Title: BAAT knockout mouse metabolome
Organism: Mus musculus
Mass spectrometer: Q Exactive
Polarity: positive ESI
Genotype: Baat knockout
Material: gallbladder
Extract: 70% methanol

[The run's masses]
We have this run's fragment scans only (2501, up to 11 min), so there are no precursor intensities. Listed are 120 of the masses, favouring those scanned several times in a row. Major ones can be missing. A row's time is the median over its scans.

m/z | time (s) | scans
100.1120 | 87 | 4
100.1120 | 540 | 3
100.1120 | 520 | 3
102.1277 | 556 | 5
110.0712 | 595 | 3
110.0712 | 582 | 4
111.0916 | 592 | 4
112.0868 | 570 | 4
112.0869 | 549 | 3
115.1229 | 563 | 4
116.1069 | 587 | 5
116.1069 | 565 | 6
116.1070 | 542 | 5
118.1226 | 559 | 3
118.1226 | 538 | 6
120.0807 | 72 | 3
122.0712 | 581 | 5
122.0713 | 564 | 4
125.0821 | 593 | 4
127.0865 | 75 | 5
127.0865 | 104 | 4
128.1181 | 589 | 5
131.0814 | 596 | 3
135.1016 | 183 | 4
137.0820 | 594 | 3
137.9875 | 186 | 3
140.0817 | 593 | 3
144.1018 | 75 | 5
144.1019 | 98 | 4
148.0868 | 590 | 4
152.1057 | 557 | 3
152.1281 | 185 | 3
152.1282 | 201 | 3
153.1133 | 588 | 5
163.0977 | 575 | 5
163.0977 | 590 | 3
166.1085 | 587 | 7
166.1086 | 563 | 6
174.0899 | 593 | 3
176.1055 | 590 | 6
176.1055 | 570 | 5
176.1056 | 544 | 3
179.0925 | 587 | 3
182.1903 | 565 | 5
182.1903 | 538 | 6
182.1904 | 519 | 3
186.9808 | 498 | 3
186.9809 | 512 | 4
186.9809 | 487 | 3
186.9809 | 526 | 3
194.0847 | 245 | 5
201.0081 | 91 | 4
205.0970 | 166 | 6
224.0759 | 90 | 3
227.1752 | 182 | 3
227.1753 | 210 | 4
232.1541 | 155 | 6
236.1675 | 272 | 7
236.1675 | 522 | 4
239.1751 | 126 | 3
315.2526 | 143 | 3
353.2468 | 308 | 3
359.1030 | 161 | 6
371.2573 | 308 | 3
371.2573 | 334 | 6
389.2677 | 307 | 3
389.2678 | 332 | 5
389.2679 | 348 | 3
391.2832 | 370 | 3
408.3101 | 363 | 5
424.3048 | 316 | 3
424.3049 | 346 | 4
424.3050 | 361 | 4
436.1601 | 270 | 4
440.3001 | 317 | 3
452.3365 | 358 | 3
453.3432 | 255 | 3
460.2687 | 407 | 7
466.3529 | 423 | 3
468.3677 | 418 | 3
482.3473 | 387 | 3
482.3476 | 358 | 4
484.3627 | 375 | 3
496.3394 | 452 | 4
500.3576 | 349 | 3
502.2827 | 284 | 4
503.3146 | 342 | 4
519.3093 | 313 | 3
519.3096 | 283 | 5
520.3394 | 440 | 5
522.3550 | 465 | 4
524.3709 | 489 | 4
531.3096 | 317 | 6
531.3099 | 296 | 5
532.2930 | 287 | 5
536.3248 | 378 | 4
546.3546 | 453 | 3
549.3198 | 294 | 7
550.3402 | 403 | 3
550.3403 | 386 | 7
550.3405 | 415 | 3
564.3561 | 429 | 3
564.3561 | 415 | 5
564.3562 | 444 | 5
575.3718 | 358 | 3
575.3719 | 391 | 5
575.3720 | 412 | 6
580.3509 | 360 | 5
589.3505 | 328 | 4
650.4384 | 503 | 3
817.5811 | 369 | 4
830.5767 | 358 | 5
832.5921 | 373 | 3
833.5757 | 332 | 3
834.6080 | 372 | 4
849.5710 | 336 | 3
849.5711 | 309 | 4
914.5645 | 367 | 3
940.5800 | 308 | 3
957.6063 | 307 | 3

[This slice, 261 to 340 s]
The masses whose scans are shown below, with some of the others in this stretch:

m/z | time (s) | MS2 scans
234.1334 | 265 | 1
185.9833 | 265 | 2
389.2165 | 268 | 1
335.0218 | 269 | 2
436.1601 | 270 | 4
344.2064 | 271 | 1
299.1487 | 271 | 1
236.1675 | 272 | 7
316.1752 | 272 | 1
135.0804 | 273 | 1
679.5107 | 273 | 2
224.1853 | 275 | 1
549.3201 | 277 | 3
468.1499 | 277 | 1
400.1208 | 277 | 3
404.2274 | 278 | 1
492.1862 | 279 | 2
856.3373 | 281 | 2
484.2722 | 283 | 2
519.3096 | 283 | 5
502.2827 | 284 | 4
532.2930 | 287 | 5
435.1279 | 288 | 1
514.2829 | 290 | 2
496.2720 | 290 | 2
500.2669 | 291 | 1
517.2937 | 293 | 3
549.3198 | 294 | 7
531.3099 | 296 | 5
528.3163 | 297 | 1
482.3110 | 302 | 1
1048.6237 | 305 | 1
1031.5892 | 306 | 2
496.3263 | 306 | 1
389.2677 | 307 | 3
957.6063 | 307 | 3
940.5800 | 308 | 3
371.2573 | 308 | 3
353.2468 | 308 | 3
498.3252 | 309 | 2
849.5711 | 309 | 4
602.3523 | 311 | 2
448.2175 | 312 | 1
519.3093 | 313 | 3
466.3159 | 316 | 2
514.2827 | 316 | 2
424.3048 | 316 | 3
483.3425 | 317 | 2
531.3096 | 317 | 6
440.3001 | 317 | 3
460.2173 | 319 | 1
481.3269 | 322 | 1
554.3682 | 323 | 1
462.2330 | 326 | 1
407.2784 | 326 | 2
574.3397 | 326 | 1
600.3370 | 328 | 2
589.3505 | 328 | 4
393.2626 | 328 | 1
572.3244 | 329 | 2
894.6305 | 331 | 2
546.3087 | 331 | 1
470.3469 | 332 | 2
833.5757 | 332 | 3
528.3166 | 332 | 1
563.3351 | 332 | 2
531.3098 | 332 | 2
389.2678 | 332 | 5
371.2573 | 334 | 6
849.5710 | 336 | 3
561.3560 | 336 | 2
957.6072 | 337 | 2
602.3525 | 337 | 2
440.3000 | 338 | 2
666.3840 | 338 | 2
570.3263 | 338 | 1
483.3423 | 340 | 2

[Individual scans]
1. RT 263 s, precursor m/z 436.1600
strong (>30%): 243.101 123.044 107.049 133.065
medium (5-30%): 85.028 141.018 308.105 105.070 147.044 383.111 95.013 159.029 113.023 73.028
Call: C21H26NO9+; most likely C21H22O9 as [M+NH4]+. No structure assigned.
Ranked candidates for C21H22O9 [M+NH4]+:
0.27 Equol 7-O-glucuronide, O=C(O)C1OC(Oc2ccc3c(c2)OCC(c2ccc(O)cc2)C3)C(O)C(O)C1O
0.09 Equol 4'-O-glucuronide, O=C(O)C1OC(Oc2ccc(C3COc4cc(O)ccc4C3)cc2)C(O)C(O)C1O
0.64 other
Assigned peaks:
73.028: C3H5O2+
85.028: C4H5O2+
95.013: C5H3O2+
105.070: C8H9+
107.049: C7H7O+
113.023: C5H5O3+
123.044: C7H7O2+
133.065: C9H9O+
141.018: C6H5O4+
147.044: C9H7O2+
159.029: C6H7O5+
243.101: C15H15O3+
308.105: C19H16O4+•
383.111: C21H19O7+

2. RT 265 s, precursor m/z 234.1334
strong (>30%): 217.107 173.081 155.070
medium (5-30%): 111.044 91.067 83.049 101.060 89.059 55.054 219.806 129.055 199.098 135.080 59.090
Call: Composition C10H20NO5+; not identified further.
Assigned peaks:
55.054: C4H7+
83.049: C5H7O+
89.059: C4H9O2+
101.060: C5H9O2+
111.044: C6H7O2+
129.055: C6H9O3+
135.080: C9H11O+
155.070: C8H11O3+
173.081: C8H13O4+
217.107: C10H17O5+

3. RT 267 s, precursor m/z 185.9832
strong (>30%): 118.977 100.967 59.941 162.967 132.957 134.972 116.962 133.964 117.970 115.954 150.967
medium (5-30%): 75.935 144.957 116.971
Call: Reads as inorganic or metal-containing ion.

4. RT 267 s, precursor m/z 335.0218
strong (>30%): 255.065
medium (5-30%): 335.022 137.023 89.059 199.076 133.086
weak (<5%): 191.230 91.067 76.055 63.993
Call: C15H11O7S+; most likely C15H10O7S as [M+H]+. No structure assigned.
Ranked candidates for C15H10O7S [M+H]+:
0.19 [3-(4-hydroxyphenyl)-4-oxochromen-7-yl] hydrogen sulfate, O=c1c(-c2ccc(O)cc2)coc2cc(OS(=O)(=O)O)ccc12
0.12 Daidzein 4'-sulfate, O=c1c(-c2ccc(OS(=O)(=O)O)cc2)coc2cc(O)ccc12
0.69 other
Assigned peaks:
137.023: C7H5O3+
199.076: C13H11O2+
255.065: C15H11O4+
335.022: C15H11O7S+ precursor

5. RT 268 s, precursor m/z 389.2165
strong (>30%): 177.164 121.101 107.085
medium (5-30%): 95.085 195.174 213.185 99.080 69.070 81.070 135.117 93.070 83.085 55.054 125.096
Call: C19H33O8+; most likely C19H32O8 as [M+H]+. No structure assigned.
Assigned peaks:
55.054: C4H7+
69.070: C5H9+
81.070: C6H9+
83.085: C6H11+
93.070: C7H9+
95.085: C7H11+
99.080: C6H11O+
107.085: C8H11+
121.101: C9H13+
125.096: C8H13O+
135.117: C10H15+
177.164: C13H21+
195.174: C13H23O+
213.185: C13H25O2+

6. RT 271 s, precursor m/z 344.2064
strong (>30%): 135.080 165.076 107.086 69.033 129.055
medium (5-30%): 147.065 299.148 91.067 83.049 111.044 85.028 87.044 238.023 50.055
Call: Ion formula probably C17H30NO6+.
Assigned peaks:
69.033: C4H5O+
83.049: C5H7O+
85.028: C4H5O2+
87.044: C4H7O2+
107.086: C8H11+
111.044: C6H7O2+
129.055: C6H9O3+
135.080: C9H11O+
147.065: C6H11O4+
165.076: C6H13O5+
299.148: C15H23O6+

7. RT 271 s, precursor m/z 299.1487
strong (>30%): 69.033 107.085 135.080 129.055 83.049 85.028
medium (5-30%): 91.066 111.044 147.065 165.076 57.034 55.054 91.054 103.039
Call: C15H23O6+; most likely C15H22O6 as [M+H]+. No structure assigned.
Ranked candidates for C15H22O6 [M+H]+:
0.14 Cc1ccc(C2OCC(O)C(C(O)C(O)CO)O2)cc1C
0.11 Cc1ccc(C2OC(CO)C(O)C(C(O)CO)O2)cc1C
0.05 Cc1ccc(C2OCC(O)C(C(O)C(O)CO)O2)c(C)c1
0.70 other
Assigned peaks:
55.054: C4H7+
57.034: C3H5O+
69.033: C4H5O+
83.049: C5H7O+
85.028: C4H5O2+
91.054: C7H7+
103.039: C4H7O3+
107.085: C8H11+
111.044: C6H7O2+
129.055: C6H9O3+
135.080: C9H11O+
147.065: C6H11O4+
165.076: C6H13O5+

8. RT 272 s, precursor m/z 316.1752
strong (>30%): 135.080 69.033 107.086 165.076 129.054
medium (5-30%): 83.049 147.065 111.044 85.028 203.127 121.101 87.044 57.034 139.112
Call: Appears at about the same time as scan 7, and the two masses fit one molecule, C15H22O6, as [M+H]+ there and [M+NH4]+ here. That would make the ion C15H26NO6+.
Assigned peaks:
57.034: C3H5O+
69.033: C4H5O+
83.049: C5H7O+
85.028: C4H5O2+
87.044: C4H7O2+
107.086: C8H11+
111.044: C6H7O2+
121.101: C9H13+
129.054: C6H9O3+
135.080: C9H11O+
139.112: C9H15O+
147.065: C6H11O4+
165.076: C6H13O5+
203.127: C10H19O4+

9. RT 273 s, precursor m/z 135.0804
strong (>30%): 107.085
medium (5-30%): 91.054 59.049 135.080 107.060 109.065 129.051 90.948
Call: Composition C9H11O+; not identified further.
Assigned peaks:
59.049: C3H7O+
91.054: C7H7+
107.085: C8H11+
109.065: C7H9O+
135.080: C9H11O+ precursor

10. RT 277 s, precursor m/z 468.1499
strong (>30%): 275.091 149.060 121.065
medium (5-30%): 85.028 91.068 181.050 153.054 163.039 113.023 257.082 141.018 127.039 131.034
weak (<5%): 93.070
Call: C21H26NO11+; most likely C21H22O11 as [M+NH4]+. No structure assigned.
Assigned peaks:
85.028: C4H5O2+
93.070: C7H9+
113.023: C5H5O3+
121.065: C8H9O+
127.039: C6H7O3+
131.034: C5H7O4+
141.018: C6H5O4+
149.060: C9H9O2+
153.054: C8H9O3+
163.039: C9H7O3+
181.050: C9H9O4+
275.091: C15H15O5+

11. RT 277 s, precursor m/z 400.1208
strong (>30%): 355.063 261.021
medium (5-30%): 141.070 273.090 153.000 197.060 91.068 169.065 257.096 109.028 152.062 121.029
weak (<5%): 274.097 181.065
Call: Ion formula probably C21H22NO5S+.
Assigned peaks:
109.028: C6H5O2+
121.029: C7H5O2+
141.070: C11H9+
153.000: C7H5O2S+
169.065: C12H9O+
181.065: C13H9O+
197.060: C13H9O2+
257.096: C19H13O+
261.021: C13H9O4S+
273.090: C19H13O2+
355.063: C19H15O5S+

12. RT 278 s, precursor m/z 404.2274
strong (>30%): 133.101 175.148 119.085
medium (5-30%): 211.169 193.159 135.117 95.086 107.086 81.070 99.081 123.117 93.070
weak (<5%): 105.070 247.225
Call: C19H34NO8+; most likely C19H30O8 as [M+NH4]+. No structure assigned.
Assigned peaks:
81.070: C6H9+
93.070: C7H9+
95.086: C7H11+
99.081: C6H11O+
107.086: C8H11+
119.085: C9H11+
123.117: C9H15+
133.101: C10H13+
135.117: C10H15+
175.148: C13H19+
193.159: C13H21O+
211.169: C13H23O2+

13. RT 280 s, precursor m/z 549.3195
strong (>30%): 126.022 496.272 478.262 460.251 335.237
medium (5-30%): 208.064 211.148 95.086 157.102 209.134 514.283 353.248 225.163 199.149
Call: Level 3: related to the [M+NH4]+ ion of Taurocholic acid, CC(CCC(=O)NCCS(=O)(=O)O)C1CCC2C3C(O)CC4CC(O)CCC4(C)C3CC(O)C12C, with +O (+15.9949 Da). So [M+NH4]+ of C26H45NO8S. The formula is firmer than the structure.
Assigned peaks:
95.086: C7H11+
126.022: C2H8NO3S+
157.102: C12H13+
199.149: C15H19+
208.064: C7H14NO4S+
211.148: C16H19+
225.163: C17H21+
478.262: C26H40NO5S+
496.272: C26H42NO6S+
514.283: C26H44NO7S+

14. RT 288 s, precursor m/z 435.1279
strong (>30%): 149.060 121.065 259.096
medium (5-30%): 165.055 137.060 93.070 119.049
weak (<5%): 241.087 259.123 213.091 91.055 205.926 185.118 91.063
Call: C21H23O10+; most likely C21H22O10 as [M+H]+. No structure assigned.
Ranked candidates for C21H22O10 [M+H]+:
0.23 CC(C(=O)c1ccc(OC2OC(C(=O)O)C(O)C(O)C2O)cc1O)c1ccc(O)cc1
0.77 other
Assigned peaks:
93.070: C7H9+
119.049: C8H7O+
121.065: C8H9O+
137.060: C8H9O2+
149.060: C9H9O2+
165.055: C9H9O3+
213.091: C14H13O2+
241.087: C15H13O3+
259.096: C15H15O4+

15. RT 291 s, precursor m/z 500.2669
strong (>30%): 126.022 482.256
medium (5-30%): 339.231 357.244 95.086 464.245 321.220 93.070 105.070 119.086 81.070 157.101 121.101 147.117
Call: Level 3: related to the [M+H]+ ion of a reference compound, CC(CCC(=O)NCCS(=O)(=O)O)C1CCC2C3C(=O)CC4CC(O)CCC4(C)C3CC(=O)C12C, with -C (-12.0000 Da). Ion C25H42NO7S+, neutral C25H41NO7S. Treat the relationship as a lead only.
Assigned peaks:
81.070: C6H9+
93.070: C7H9+
95.086: C7H11+
105.070: C8H9+
119.086: C9H11+
121.101: C9H13+
126.022: C2H8NO3S+
147.117: C11H15+
157.101: C12H13+
339.231: C23H31O2+

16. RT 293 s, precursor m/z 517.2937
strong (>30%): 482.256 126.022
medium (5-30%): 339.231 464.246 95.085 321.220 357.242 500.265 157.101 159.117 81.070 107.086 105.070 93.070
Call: Elutes with scan 15, and the two masses fit one molecule, C25H41NO7S, as [M+H]+ there and [M+NH4]+ here. The ion is then C25H45N2O7S+.
Assigned peaks:
81.070: C6H9+
93.070: C7H9+
95.085: C7H11+
105.070: C8H9+
107.086: C8H11+
126.022: C2H8NO3S+
157.101: C12H13+
159.117: C12H15+
464.246: C25H38NO5S+
482.256: C25H40NO6S+
500.265: C25H42NO7S+

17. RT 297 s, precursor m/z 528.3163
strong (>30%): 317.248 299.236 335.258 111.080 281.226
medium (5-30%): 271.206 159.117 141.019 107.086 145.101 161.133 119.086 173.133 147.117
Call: C27H46NO9+; most likely C27H42O9 as [M+NH4]+. No structure assigned.
Assigned peaks:
107.086: C8H11+
111.080: C7H11O+
119.086: C9H11+
141.019: C6H5O4+
145.101: C11H13+
147.117: C11H15+
159.117: C12H15+
161.133: C12H17+
173.133: C13H17+
271.206: C19H27O+
281.226: C21H29+
299.236: C21H31O+
317.248: C21H33O2+
335.258: C21H35O3+

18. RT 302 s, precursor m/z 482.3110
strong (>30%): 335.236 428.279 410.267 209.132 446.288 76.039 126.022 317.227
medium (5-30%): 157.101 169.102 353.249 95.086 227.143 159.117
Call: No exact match. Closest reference: glycocholic acid, CC(CCC(=O)NCC(=O)O)C1CCC2C3C(O)CC4CC(O)CCC4(C)C3CC(O)C12C ([M+H]+ 466.3163), shifted by +15.9949 (+O). Formula C26H43NO7, [M+H]+. The scaffold is a hypothesis.
Assigned peaks:
76.039: C2H6NO2+
95.086: C7H11+
157.101: C12H13+
159.117: C12H15+
169.102: C13H13+
209.132: C16H17+
227.143: C16H19O+
335.236: C24H31O+
428.279: C26H38NO4+
446.288: C26H40NO5+

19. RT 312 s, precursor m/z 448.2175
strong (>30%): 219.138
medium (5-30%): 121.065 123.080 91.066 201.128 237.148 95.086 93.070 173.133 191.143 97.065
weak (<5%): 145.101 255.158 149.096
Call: C20H34NO10+; most likely C20H30O10 as [M+NH4]+. No structure assigned.
Assigned peaks:
93.070: C7H9+
95.086: C7H11+
97.065: C6H9O+
121.065: C8H9O+
123.080: C8H11O+
145.101: C11H13+
149.096: C10H13O+
173.133: C13H17+
191.143: C13H19O+
201.128: C14H17O+
219.138: C14H19O2+
237.148: C14H21O3+
255.158: C14H23O4+

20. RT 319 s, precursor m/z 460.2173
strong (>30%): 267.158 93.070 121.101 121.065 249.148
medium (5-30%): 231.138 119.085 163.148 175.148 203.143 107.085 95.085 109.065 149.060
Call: C21H34NO10+; most likely C21H30O10 as [M+NH4]+. No structure assigned.
Assigned peaks:
93.070: C7H9+
95.085: C7H11+
107.085: C8H11+
109.065: C7H9O+
119.085: C9H11+
121.065: C8H9O+
121.101: C9H13+
149.060: C9H9O2+
163.148: C12H19+
175.148: C13H19+
203.143: C14H19O+
231.138: C15H19O2+
249.148: C15H21O3+
267.158: C15H23O4+

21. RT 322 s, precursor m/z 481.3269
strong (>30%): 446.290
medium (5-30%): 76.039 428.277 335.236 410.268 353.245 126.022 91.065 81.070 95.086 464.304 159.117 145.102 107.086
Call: Ion formula probably C26H45N2O6+.
Assigned peaks:
76.039: C2H6NO2+
81.070: C6H9+
95.086: C7H11+
107.086: C8H11+
145.102: C11H13+
159.117: C12H15+
335.236: C24H31O+
410.268: C26H36NO3+
446.290: C26H40NO5+

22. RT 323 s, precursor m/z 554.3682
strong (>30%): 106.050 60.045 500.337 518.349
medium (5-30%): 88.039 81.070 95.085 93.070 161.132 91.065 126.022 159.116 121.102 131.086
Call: C30H52NO8+; most likely C30H51NO8 as [M+H]+. No structure assigned. Class: Steroids and steroid derivatives.
Assigned peaks:
60.045: C2H6NO+
81.070: C6H9+
88.039: C3H6NO2+
93.070: C7H9+
95.085: C7H11+
106.050: C3H8NO3+
121.102: C9H13+
131.086: C10H11+
159.116: C12H15+
161.132: C12H17+
500.337: C30H46NO5+
518.349: C30H48NO6+

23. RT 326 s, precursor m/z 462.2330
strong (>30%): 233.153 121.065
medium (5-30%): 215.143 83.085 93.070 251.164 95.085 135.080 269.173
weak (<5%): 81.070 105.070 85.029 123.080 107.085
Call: C21H36NO10+; most likely C21H32O10 as [M+NH4]+. No structure assigned.
Assigned peaks:
81.070: C6H9+
83.085: C6H11+
85.029: C4H5O2+
93.070: C7H9+
95.085: C7H11+
105.070: C8H9+
107.085: C8H11+
121.065: C8H9O+
123.080: C8H11O+
135.080: C9H11O+
215.143: C15H19O+
233.153: C15H21O2+
251.164: C15H23O3+

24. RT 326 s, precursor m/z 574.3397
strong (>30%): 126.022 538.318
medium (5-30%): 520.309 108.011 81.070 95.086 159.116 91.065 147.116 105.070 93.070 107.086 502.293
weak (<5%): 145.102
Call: C29H52NO8S+; most likely C29H51NO8S as [M+H]+. No structure assigned. Class: Steroids and steroid derivatives.
Assigned peaks:
81.070: C6H9+
93.070: C7H9+
95.086: C7H11+
105.070: C8H9+
107.086: C8H11+
108.011: C2H6NO2S+
126.022: C2H8NO3S+
145.102: C11H13+
147.116: C11H15+
159.116: C12H15+
520.309: C29H46NO5S+
538.318: C29H48NO6S+

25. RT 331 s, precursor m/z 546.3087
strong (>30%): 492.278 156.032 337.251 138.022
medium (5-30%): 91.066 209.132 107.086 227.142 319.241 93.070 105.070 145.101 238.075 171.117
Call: C27H48NO8S+; most likely C27H47NO8S as [M+H]+. No structure assigned. Class: Steroids and steroid derivatives.
Ranked candidates for C27H47NO8S [M+H]+:
0.45 CC(CCC(=O)NC(CO)CS(=O)(=O)O)C1CCC2C3C(O)CC4CC(O)CCC4(C)C3CC(O)C12C
0.07 CC(CCC(=O)NCC(O)CS(=O)(=O)O)C1CCC2C3C(O)CC4CC(O)CCC4(C)C3CC(O)C12C (in silico)
0.48 other
Assigned peaks:
93.070: C7H9+
105.070: C8H9+
107.086: C8H11+
138.022: C3H8NO3S+
145.101: C11H13+
156.032: C3H10NO4S+
171.117: C13H15+
209.132: C16H17+
227.142: C16H19O+
238.075: C8H16NO5S+
319.241: C24H31+
337.251: C24H33O+
492.278: C27H42NO5S+

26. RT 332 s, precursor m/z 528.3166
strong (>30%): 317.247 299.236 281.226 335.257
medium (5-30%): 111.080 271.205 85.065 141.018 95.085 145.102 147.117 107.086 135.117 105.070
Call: C27H46NO9+; most likely C27H42O9 as [M+NH4]+. No structure assigned. Class: Steroids and steroid derivatives.
Assigned peaks:
85.065: C5H9O+
95.085: C7H11+
105.070: C8H9+
107.086: C8H11+
111.080: C7H11O+
135.117: C10H15+
141.018: C6H5O4+
145.102: C11H13+
147.117: C11H15+
271.205: C19H27O+
281.226: C21H29+
299.236: C21H31O+
317.247: C21H33O2+
335.257: C21H35O3+

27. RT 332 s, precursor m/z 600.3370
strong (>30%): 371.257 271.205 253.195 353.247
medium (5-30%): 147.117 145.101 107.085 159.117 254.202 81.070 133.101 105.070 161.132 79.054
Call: C30H50NO11+; most likely C30H46O11 as [M+NH4]+. No structure assigned. Class: Steroids and steroid derivatives.
Assigned peaks:
79.054: C6H7+
81.070: C6H9+
105.070: C8H9+
107.085: C8H11+
133.101: C10H13+
145.101: C11H13+
147.117: C11H15+
159.117: C12H15+
161.132: C12H17+
253.195: C19H25+
254.202: C19H26+•
271.205: C19H27O+
371.257: C24H35O3+

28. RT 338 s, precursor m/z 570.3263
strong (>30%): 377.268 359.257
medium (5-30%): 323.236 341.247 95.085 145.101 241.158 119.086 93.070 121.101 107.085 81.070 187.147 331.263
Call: C29H48NO10+; most likely C29H44O10 as [M+NH4]+. No structure assigned.
Assigned peaks:
81.070: C6H9+
93.070: C7H9+
95.085: C7H11+
107.085: C8H11+
119.086: C9H11+
121.101: C9H13+
145.101: C11H13+
187.147: C14H19+
241.158: C17H21O+
331.263: C22H35O2+
341.247: C23H33O2+
359.257: C23H35O3+
377.268: C23H37O4+

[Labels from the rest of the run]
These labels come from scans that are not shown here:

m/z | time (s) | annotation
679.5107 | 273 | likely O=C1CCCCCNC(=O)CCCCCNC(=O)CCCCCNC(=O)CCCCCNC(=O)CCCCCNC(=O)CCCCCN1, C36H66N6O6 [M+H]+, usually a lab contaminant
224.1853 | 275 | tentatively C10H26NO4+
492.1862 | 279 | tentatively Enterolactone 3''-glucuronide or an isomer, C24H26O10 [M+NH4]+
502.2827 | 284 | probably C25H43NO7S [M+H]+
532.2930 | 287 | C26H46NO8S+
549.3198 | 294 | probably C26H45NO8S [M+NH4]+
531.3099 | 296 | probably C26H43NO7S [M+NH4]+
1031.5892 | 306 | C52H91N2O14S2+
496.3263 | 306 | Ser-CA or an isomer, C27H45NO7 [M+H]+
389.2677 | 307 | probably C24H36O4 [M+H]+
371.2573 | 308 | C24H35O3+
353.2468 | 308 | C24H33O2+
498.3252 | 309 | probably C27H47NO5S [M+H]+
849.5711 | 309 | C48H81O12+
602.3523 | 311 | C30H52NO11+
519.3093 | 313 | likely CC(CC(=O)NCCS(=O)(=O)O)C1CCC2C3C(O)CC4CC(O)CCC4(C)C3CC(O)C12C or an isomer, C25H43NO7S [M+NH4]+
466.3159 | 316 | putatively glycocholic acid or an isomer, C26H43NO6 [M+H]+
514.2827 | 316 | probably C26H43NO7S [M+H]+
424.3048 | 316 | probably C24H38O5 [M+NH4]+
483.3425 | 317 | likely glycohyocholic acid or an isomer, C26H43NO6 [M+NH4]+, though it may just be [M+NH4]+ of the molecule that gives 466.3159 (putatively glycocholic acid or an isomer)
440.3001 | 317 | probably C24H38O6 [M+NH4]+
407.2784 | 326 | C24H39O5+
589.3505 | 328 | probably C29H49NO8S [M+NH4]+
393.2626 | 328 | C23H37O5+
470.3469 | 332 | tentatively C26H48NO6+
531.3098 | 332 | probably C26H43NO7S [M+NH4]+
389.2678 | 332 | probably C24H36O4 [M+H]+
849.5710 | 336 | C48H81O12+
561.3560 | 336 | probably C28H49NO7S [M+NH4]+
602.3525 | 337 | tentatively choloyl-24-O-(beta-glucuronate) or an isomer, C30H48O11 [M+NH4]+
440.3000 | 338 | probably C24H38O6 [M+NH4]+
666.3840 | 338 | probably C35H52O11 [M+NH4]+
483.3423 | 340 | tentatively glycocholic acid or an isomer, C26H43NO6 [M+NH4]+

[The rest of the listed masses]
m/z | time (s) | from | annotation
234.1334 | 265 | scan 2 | C10H20NO5+
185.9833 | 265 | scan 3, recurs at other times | probably an inorganic or metal-containing ion (perhaps background, or a peak's tail)
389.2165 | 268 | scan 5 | probably C19H32O8 [M+H]+
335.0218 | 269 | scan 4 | probably C15H10O7S [M+H]+
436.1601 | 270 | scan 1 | probably C21H22O9 [M+NH4]+
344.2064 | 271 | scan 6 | tentatively C17H30NO6+
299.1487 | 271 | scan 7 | probably C15H22O6 [M+H]+
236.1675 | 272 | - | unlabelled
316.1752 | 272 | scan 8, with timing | probably [M+NH4]+ of the molecule that gives 299.1487 (C15H22O6)
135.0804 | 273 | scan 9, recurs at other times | C9H11O+ (perhaps background, or a peak's tail)
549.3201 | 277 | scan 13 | probably C26H45NO8S [M+NH4]+
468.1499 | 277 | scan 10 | probably C21H22O11 [M+NH4]+
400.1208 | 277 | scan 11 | tentatively C21H22NO5S+
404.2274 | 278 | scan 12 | probably C19H30O8 [M+NH4]+
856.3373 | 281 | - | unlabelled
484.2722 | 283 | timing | probably [M+H-H2O]+ of the molecule that gives 502.2827 (C25H43NO7S)
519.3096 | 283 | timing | probably [M+NH4]+ of the molecule that gives 502.2827 (C25H43NO7S)
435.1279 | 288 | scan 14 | probably C21H22O10 [M+H]+
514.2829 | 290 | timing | probably [M+H-H2O]+ of the molecule that gives 549.3198 (C26H45NO8S)
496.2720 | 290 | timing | probably [M+H-2H2O]+ of the molecule that gives 549.3198 (C26H45NO8S)
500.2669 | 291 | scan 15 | probably C25H41NO7S [M+H]+
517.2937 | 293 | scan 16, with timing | probably [M+NH4]+ of the molecule that gives 500.2669 (C25H41NO7S)
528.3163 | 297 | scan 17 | probably C27H42O9 [M+NH4]+
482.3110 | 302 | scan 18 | probably C26H43NO7 [M+H]+
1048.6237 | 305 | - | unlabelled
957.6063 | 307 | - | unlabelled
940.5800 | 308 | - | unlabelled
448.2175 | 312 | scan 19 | probably C20H30O10 [M+NH4]+
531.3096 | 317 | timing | probably [M+NH4]+ of the molecule that gives 514.2827 (C26H43NO7S)
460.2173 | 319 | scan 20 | probably C21H30O10 [M+NH4]+
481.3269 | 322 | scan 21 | tentatively C26H45N2O6+
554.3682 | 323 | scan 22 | probably C30H51NO8 [M+H]+
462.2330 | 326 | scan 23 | probably C21H32O10 [M+NH4]+
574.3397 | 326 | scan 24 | probably C29H51NO8S [M+H]+
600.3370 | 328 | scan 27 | probably C30H46O11 [M+NH4]+
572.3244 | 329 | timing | probably [M+H]+ of the molecule that gives 589.3505 (C29H49NO8S)
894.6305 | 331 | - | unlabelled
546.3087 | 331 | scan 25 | probably C27H47NO8S [M+H]+
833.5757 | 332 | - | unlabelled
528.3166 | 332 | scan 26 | probably C27H42O9 [M+NH4]+
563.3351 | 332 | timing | probably [M+NH4]+ of the molecule that gives 546.3087 (C27H47NO8S)
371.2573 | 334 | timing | probably [M+H-H2O]+ of the molecule that gives 389.2678 (C24H36O4)
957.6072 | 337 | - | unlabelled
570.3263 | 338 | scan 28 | probably C29H44O10 [M+NH4]+

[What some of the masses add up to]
- At 271 s, 2 masses probably come from one molecule, C15H22O6: 299.1487 [M+H]+ and 316.1752 [M+NH4]+.
- At 284 s, 3 masses probably come from one molecule, C25H43NO7S: 502.2827 [M+H]+, 519.3096 [M+NH4]+ and 484.2722 [M+H-H2O]+.
- At 291 s, 2 masses probably come from one molecule, C25H41NO7S: 500.2669 [M+H]+ and 517.2937 [M+NH4]+.
- At 294 s, 3 masses probably come from one molecule, C26H45NO8S: 549.3198 [M+NH4]+, 514.2829 [M+H-H2O]+ and 496.2720 [M+H-2H2O]+.
- At 316 s, 2 masses probably come from one molecule, C26H43NO7S: 514.2827 [M+H]+ and 531.3096 [M+NH4]+.
- At 328 s, 2 masses probably come from one molecule, C29H49NO8S: 589.3505 [M+NH4]+ and 572.3244 [M+H]+.
- At 331 s, 2 masses probably come from one molecule, C27H47NO8S: 546.3087 [M+H]+ and 563.3351 [M+NH4]+.
- At 332 s, 2 masses probably come from one molecule, C24H36O4: 389.2678 [M+H]+ and 371.2573 [M+H-H2O]+.